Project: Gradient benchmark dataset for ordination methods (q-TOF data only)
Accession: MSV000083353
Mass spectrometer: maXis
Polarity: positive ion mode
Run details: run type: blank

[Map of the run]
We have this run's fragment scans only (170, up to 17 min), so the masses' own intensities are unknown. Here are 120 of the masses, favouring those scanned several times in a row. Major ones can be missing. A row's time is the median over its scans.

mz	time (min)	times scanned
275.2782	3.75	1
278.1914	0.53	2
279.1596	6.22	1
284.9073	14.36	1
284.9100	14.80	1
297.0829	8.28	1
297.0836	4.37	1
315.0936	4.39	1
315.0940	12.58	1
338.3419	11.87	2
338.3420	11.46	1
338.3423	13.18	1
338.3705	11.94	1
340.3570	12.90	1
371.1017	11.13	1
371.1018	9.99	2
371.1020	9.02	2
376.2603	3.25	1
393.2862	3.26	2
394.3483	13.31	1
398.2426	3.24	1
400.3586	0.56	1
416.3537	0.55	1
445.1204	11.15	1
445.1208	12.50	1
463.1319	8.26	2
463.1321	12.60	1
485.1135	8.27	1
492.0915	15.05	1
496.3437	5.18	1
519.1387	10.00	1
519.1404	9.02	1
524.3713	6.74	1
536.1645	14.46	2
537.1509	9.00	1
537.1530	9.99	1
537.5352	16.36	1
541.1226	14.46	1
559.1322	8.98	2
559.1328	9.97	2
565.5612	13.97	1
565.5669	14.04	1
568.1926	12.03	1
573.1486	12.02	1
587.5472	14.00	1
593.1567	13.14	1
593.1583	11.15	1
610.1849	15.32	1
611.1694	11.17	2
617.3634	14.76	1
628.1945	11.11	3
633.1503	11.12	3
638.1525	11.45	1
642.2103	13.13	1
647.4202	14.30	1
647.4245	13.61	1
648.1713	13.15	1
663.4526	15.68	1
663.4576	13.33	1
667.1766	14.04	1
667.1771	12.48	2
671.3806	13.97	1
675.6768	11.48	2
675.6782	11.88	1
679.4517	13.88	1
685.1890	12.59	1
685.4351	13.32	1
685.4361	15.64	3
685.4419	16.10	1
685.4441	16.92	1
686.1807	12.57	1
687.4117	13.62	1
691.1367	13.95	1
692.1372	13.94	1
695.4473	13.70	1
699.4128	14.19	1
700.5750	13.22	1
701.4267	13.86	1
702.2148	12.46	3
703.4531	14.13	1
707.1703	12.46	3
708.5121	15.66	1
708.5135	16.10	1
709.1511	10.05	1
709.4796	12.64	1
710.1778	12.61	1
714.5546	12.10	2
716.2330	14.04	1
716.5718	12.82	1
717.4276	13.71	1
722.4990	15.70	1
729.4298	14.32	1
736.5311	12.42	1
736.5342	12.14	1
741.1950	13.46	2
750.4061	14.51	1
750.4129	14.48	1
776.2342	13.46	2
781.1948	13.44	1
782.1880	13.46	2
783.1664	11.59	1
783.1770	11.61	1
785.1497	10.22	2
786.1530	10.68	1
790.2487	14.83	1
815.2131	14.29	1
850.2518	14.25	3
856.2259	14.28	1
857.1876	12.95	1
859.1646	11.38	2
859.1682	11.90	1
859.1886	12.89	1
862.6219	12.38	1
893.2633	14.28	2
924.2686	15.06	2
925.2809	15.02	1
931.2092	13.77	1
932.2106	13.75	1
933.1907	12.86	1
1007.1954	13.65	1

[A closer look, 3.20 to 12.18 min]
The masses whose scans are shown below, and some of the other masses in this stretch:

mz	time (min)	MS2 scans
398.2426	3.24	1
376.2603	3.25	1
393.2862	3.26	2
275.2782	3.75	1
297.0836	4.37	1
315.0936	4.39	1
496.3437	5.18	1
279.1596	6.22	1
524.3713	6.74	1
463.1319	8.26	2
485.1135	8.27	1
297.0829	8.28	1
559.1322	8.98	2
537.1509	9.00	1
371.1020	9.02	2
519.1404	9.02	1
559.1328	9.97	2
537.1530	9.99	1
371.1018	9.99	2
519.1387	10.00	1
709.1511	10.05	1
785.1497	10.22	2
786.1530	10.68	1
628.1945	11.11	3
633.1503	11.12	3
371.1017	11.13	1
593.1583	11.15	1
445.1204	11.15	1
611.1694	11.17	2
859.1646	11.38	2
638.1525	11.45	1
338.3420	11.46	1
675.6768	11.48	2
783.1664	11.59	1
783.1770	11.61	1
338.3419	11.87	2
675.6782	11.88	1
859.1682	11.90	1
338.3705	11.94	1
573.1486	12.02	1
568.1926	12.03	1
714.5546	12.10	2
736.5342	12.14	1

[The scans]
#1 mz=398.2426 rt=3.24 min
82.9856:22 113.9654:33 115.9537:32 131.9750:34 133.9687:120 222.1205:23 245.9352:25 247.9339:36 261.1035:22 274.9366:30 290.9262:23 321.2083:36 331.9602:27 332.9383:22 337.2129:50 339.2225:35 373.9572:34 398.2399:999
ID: Ion formula C21H33N3NaO3+; adduct and structure open. This ion alone may not settle the call.

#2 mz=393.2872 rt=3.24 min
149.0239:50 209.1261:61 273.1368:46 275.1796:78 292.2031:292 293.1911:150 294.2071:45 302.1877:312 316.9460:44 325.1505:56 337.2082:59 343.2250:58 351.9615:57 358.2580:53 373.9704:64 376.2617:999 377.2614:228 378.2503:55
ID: Tentatively CC(C)(C)C(=O)Nc1cc(NC(=O)C(C)(C)C)cc(NC(=O)C(C)(C)C)c1 or a related isomer (C21H33N3O3, [M+NH4]+).
Structure candidates for C21H33N3O3 [M+NH4]+, most likely first:
CC(C)(C)C(=O)Nc1cc(NC(=O)C(C)(C)C)cc(NC(=O)C(C)(C)C)c1: 38%
N-[3,5-bis(2-methylbutanoylamino)phenyl]-2-methylbutanamide, CCC(C)C(=O)Nc1cc(NC(=O)C(C)CC)cc(NC(=O)C(C)CC)c1: 5%
none of these: 57%
Peak assignments:
149.0239 C8H5O3+
209.1261 C11H17N2O2+ (C10H20N2O lost)
292.2031 C16H26N3O2+ (C5H11NO lost)
376.2617 C21H34N3O3+ (NH3 lost)

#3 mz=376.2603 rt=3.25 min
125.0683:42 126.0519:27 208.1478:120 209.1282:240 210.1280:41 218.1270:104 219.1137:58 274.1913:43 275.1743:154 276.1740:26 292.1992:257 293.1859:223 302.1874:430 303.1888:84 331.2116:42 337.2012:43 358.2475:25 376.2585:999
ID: Comes out with scan 2, and together they fit one molecule, C21H33N3O3, as [M+NH4]+ there and [M+H]+ here. Tentatively CC(C)(C)C(=O)Nc1cc(NC(=O)C(C)(C)C)cc(NC(=O)C(C)(C)C)c1 or a related isomer (C21H33N3O3, [M+H]+). Likely class: Benzene and substituted derivatives.
Structure candidates for C21H33N3O3 [M+H]+, most likely first:
CC(C)(C)C(=O)Nc1cc(NC(=O)C(C)(C)C)cc(NC(=O)C(C)(C)C)c1: 41%
none of these: 59%
Peak assignments:
209.1282 C11H17N2O2+ (C10H17NO lost)
218.1270 C12H16N3O+ (C9H18O2 lost)
219.1137 C12H15N2O2+ (C9H19NO lost)
274.1913 C16H24N3O+ (C5H10O2 lost)
275.1743 C16H23N2O2+ (C5H11NO lost)
276.1740 C20H22N+
292.1992 C16H26N3O2+ (C5H8O lost)
293.1859 C16H25N2O3+ (C5H9N lost)
302.1874 C17H24N3O2+ (C4H10O lost)
358.2475 C21H32N3O2+ (H2O lost)
376.2585 C21H34N3O3+ (precursor)

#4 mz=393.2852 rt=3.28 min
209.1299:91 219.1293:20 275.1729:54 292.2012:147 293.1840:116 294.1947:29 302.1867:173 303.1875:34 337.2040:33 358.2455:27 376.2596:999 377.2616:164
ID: Tentatively CC(C)(C)C(=O)Nc1cc(NC(=O)C(C)(C)C)cc(NC(=O)C(C)(C)C)c1 or a related isomer (C21H33N3O3, [M+NH4]+).
Structure candidates for C21H33N3O3 [M+NH4]+, most likely first:
CC(C)(C)C(=O)Nc1cc(NC(=O)C(C)(C)C)cc(NC(=O)C(C)(C)C)c1: 39%
N-[3,5-bis(2-methylbutanoylamino)phenyl]-2-methylbutanamide, CCC(C)C(=O)Nc1cc(NC(=O)C(C)CC)cc(NC(=O)C(C)CC)c1: 5%
none of these: 56%
Peak assignments:
275.1729 C16H23N2O2+ (C5H14N2O lost)
292.2012 C16H26N3O2+ (C5H11NO lost)
293.1840 C16H25N2O3+ (C5H12N2 lost)
376.2596 C21H34N3O3+ (NH3 lost)

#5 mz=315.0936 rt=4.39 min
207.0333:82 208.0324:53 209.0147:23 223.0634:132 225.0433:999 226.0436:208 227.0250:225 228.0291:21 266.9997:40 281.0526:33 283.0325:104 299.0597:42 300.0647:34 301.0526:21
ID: Reads as siloxane background ion.

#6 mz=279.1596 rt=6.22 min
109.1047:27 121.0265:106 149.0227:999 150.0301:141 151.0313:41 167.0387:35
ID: Tentatively Dibutyl phthalate, CCCCOC(=O)c1ccccc1C(=O)OCCCC or a related isomer (C16H22O4, [M+H]+).
Peak assignments:
121.0265 C7H5O2+ (C9H18O2 lost)
149.0227 C8H5O3+ (C8H18O lost)

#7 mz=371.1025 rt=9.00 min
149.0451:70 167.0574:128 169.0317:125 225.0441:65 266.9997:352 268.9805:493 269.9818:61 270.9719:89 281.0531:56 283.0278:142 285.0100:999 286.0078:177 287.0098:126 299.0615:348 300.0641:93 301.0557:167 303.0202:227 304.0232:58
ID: Reads as siloxane background ion.

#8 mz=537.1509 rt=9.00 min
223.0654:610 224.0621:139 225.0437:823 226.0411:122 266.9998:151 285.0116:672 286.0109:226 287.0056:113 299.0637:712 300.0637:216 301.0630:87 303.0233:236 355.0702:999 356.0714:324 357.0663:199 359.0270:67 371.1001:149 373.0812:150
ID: Reads as siloxane background ion.

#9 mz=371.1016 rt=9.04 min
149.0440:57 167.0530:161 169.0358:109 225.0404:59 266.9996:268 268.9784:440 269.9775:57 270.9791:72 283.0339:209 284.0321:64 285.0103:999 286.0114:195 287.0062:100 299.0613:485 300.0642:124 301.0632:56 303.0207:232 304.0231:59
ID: Reads as siloxane background ion.

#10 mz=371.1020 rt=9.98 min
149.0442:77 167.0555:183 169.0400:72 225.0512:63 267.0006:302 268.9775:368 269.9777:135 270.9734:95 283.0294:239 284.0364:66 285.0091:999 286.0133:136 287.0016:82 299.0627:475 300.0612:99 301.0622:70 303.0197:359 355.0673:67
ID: Reads as siloxane background ion.

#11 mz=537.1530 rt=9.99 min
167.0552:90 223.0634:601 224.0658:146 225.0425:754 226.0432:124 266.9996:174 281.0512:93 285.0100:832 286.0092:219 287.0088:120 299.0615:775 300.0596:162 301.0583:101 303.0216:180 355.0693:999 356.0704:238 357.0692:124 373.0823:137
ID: Reads as siloxane background ion.

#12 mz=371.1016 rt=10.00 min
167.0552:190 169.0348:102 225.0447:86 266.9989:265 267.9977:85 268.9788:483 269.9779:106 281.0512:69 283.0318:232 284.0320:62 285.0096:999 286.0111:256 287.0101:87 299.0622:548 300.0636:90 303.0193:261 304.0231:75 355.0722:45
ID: Reads as siloxane background ion.

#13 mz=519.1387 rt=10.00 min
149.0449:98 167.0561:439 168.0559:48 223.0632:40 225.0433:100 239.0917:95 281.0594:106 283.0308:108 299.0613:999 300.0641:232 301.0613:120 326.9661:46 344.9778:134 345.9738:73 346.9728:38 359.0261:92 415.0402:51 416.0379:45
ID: Reads as siloxane background ion.

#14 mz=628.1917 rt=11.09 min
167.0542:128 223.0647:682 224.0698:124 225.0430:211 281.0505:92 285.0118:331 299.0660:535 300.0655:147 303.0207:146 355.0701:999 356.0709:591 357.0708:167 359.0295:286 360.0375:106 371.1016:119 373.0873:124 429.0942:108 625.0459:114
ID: Reads as siloxane background ion.

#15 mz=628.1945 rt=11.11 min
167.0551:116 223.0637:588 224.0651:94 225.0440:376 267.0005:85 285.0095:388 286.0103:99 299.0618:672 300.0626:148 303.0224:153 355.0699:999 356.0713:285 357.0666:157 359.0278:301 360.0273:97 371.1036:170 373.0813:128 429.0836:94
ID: Reads as siloxane background ion.

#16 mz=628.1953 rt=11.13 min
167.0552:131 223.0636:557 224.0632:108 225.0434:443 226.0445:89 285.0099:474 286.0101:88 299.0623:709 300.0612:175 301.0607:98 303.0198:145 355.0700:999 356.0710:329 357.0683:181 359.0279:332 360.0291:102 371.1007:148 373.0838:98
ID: Reads as siloxane background ion.

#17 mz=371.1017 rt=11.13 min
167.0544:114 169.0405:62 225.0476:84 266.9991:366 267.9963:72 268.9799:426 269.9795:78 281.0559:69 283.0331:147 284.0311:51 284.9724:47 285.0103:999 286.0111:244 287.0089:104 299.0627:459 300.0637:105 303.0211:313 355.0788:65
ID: Reads as siloxane background ion.

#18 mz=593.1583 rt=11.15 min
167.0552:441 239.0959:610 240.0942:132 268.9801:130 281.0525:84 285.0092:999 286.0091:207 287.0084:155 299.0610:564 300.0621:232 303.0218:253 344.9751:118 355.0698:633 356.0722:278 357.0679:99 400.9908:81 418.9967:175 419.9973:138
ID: Reads as siloxane background ion.

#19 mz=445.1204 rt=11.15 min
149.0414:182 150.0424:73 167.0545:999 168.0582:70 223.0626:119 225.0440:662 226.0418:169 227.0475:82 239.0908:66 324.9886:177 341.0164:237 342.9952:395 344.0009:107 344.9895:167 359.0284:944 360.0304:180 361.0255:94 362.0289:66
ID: Reads as siloxane background ion.

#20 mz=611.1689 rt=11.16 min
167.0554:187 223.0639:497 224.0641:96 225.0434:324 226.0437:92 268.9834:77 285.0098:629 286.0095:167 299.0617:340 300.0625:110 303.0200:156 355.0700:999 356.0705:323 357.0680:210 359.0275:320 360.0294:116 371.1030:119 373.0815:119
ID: Reads as siloxane background ion.

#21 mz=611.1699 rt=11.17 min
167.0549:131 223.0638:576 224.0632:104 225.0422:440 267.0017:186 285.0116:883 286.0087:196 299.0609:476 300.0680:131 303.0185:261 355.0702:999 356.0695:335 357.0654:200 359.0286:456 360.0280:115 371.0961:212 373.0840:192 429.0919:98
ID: Reads as siloxane background ion.

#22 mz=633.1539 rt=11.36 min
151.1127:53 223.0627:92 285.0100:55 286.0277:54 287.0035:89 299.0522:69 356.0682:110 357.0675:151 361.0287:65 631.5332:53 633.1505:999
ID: Reads as siloxane background ion. This scan alone may not settle the call.

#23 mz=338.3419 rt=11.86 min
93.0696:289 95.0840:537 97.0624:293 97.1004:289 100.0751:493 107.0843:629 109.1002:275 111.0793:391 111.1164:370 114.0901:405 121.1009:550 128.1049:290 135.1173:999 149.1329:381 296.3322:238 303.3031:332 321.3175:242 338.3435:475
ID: Likely formula C22H43NO ([M+H]+, ion C22H44NO+). Likely class: Fatty Acyls.
Peak assignments:
93.0696 C7H9+
95.0840 C7H11+
97.1004 C7H13+
100.0751 C5H10NO+
107.0843 C8H11+
109.1002 C8H13+
111.0793 C7H11O+
111.1164 C8H15+
114.0901 C6H12NO+
121.1009 C9H13+
135.1173 C10H15+
149.1329 C11H17+
296.3322 C20H42N+ (C2H2O lost)
303.3031 C22H39+ (H2O + NH3 lost)
321.3175 C22H41O+ (NH3 lost)
338.3435 C22H44NO+ (precursor)

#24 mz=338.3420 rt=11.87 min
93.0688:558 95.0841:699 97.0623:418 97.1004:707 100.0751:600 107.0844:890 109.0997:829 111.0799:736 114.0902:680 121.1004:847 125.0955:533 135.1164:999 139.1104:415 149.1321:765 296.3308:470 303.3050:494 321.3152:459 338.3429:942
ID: Likely formula C22H43NO ([M+H]+, ion C22H44NO+).
Peak assignments:
93.0688 C7H9+
95.0841 C7H11+
97.1004 C7H13+
100.0751 C5H10NO+
107.0844 C8H11+
109.0997 C8H13+
111.0799 C7H11O+
114.0902 C6H12NO+
121.1004 C9H13+
125.0955 C8H13O+
135.1164 C10H15+
139.1104 C9H15O+ (C13H29N lost)
149.1321 C11H17+
296.3308 C20H42N+ (C2H2O lost)
303.3050 C22H39+ (H2O + NH3 lost)
321.3152 C22H41O+ (NH3 lost)
338.3429 C22H44NO+ (precursor)

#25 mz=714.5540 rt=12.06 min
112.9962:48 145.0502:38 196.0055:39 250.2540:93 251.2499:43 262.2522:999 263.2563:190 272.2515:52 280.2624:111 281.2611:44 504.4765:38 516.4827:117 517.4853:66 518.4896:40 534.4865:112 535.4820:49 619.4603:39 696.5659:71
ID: Likely formula C40H75NO9 ([M+H]+, ion C40H76NO9+).
Peak assignments:
250.2540 C17H32N+
262.2522 C18H32N+
280.2624 C18H34NO+
516.4827 C34H62NO2+ (C6H14O7 lost)
517.4853 C31H65O5+ (C9H11NO4 lost)
534.4865 C34H64NO3+ (C6H12O6 lost)
535.4820 C38H63O+

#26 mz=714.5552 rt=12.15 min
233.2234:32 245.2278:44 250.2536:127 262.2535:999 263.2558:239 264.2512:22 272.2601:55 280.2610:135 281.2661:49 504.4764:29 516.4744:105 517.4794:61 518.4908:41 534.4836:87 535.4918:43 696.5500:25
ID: Likely formula C40H75NO9 ([M+H]+, ion C40H76NO9+). Likely class: Sphingolipids.
Peak assignments:
245.2278 C18H29+
250.2536 C17H32N+
262.2535 C18H32N+
272.2601 C16H34NO2+
280.2610 C18H34NO+
516.4744 C34H62NO2+ (C6H14O7 lost)
518.4908 C34H64NO2+ (C6H12O7 lost)
534.4836 C34H64NO3+ (C6H12O6 lost)
535.4918 C38H63O+

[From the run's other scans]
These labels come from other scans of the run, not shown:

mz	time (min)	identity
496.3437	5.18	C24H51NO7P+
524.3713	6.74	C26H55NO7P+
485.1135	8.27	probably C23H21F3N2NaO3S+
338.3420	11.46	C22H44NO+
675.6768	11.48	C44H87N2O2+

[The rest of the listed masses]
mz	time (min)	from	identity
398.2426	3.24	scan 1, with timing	probably [M+Na]+ of the molecule that gives 376.2603 (C21H33N3O3), usually a lab contaminant
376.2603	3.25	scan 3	tentatively CC(C)(C)C(=O)Nc1cc(NC(=O)C(C)(C)C)cc(NC(=O)C(C)(C)C)c1 or an isomer, C21H33N3O3 [M+H]+, usually a lab contaminant
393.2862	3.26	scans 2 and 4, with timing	probably [M+NH4]+ of the molecule that gives 376.2603 (C21H33N3O3), usually a lab contaminant
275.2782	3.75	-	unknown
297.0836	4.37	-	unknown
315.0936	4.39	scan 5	probably a siloxane background ion
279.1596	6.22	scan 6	tentatively Dibutyl phthalate or an isomer, C16H22O4 [M+H]+, usually a lab contaminant
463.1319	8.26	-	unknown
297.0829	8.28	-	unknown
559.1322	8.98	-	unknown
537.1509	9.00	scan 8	probably a siloxane background ion
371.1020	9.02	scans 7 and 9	probably a siloxane background ion
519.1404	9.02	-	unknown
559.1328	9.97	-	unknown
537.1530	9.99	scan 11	probably a siloxane background ion
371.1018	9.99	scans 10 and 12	probably a siloxane background ion
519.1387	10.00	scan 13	probably a siloxane background ion
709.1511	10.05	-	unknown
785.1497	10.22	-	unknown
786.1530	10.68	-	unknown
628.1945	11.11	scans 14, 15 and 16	probably a siloxane background ion
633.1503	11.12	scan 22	probably a siloxane background ion
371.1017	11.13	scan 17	probably a siloxane background ion
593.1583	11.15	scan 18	probably a siloxane background ion
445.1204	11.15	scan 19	probably a siloxane background ion
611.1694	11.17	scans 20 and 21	probably a siloxane background ion
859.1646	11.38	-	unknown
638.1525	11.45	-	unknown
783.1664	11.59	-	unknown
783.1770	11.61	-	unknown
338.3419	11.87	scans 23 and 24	probably C22H43NO [M+H]+
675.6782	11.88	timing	probably [2M+H]+ of the molecule that gives 338.3419 (C22H43NO)
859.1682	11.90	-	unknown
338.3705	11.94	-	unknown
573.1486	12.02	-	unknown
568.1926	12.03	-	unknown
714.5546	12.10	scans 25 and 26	probably C40H75NO9 [M+H]+
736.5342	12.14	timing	probably [M+Na]+ of the molecule that gives 714.5546 (C40H75NO9)

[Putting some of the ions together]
- At 3.25 min, 3 masses probably come from one molecule, tentatively CC(C)(C)C(=O)Nc1cc(NC(=O)C(C)(C)C)cc(NC(=O)C(C)(C)C)c1 or an isomer (C21H33N3O3), usually a lab contaminant: 376.2603 [M+H]+, 398.2426 [M+Na]+ and 393.2862 [M+NH4]+.
- At 11.87 min, 2 masses probably come from one molecule, C22H43NO: 338.3419 [M+H]+ and 675.6782 [2M+H]+.
- At 12.10 min, 2 masses probably come from one molecule, C40H75NO9: 714.5546 [M+H]+ and 736.5342 [M+Na]+.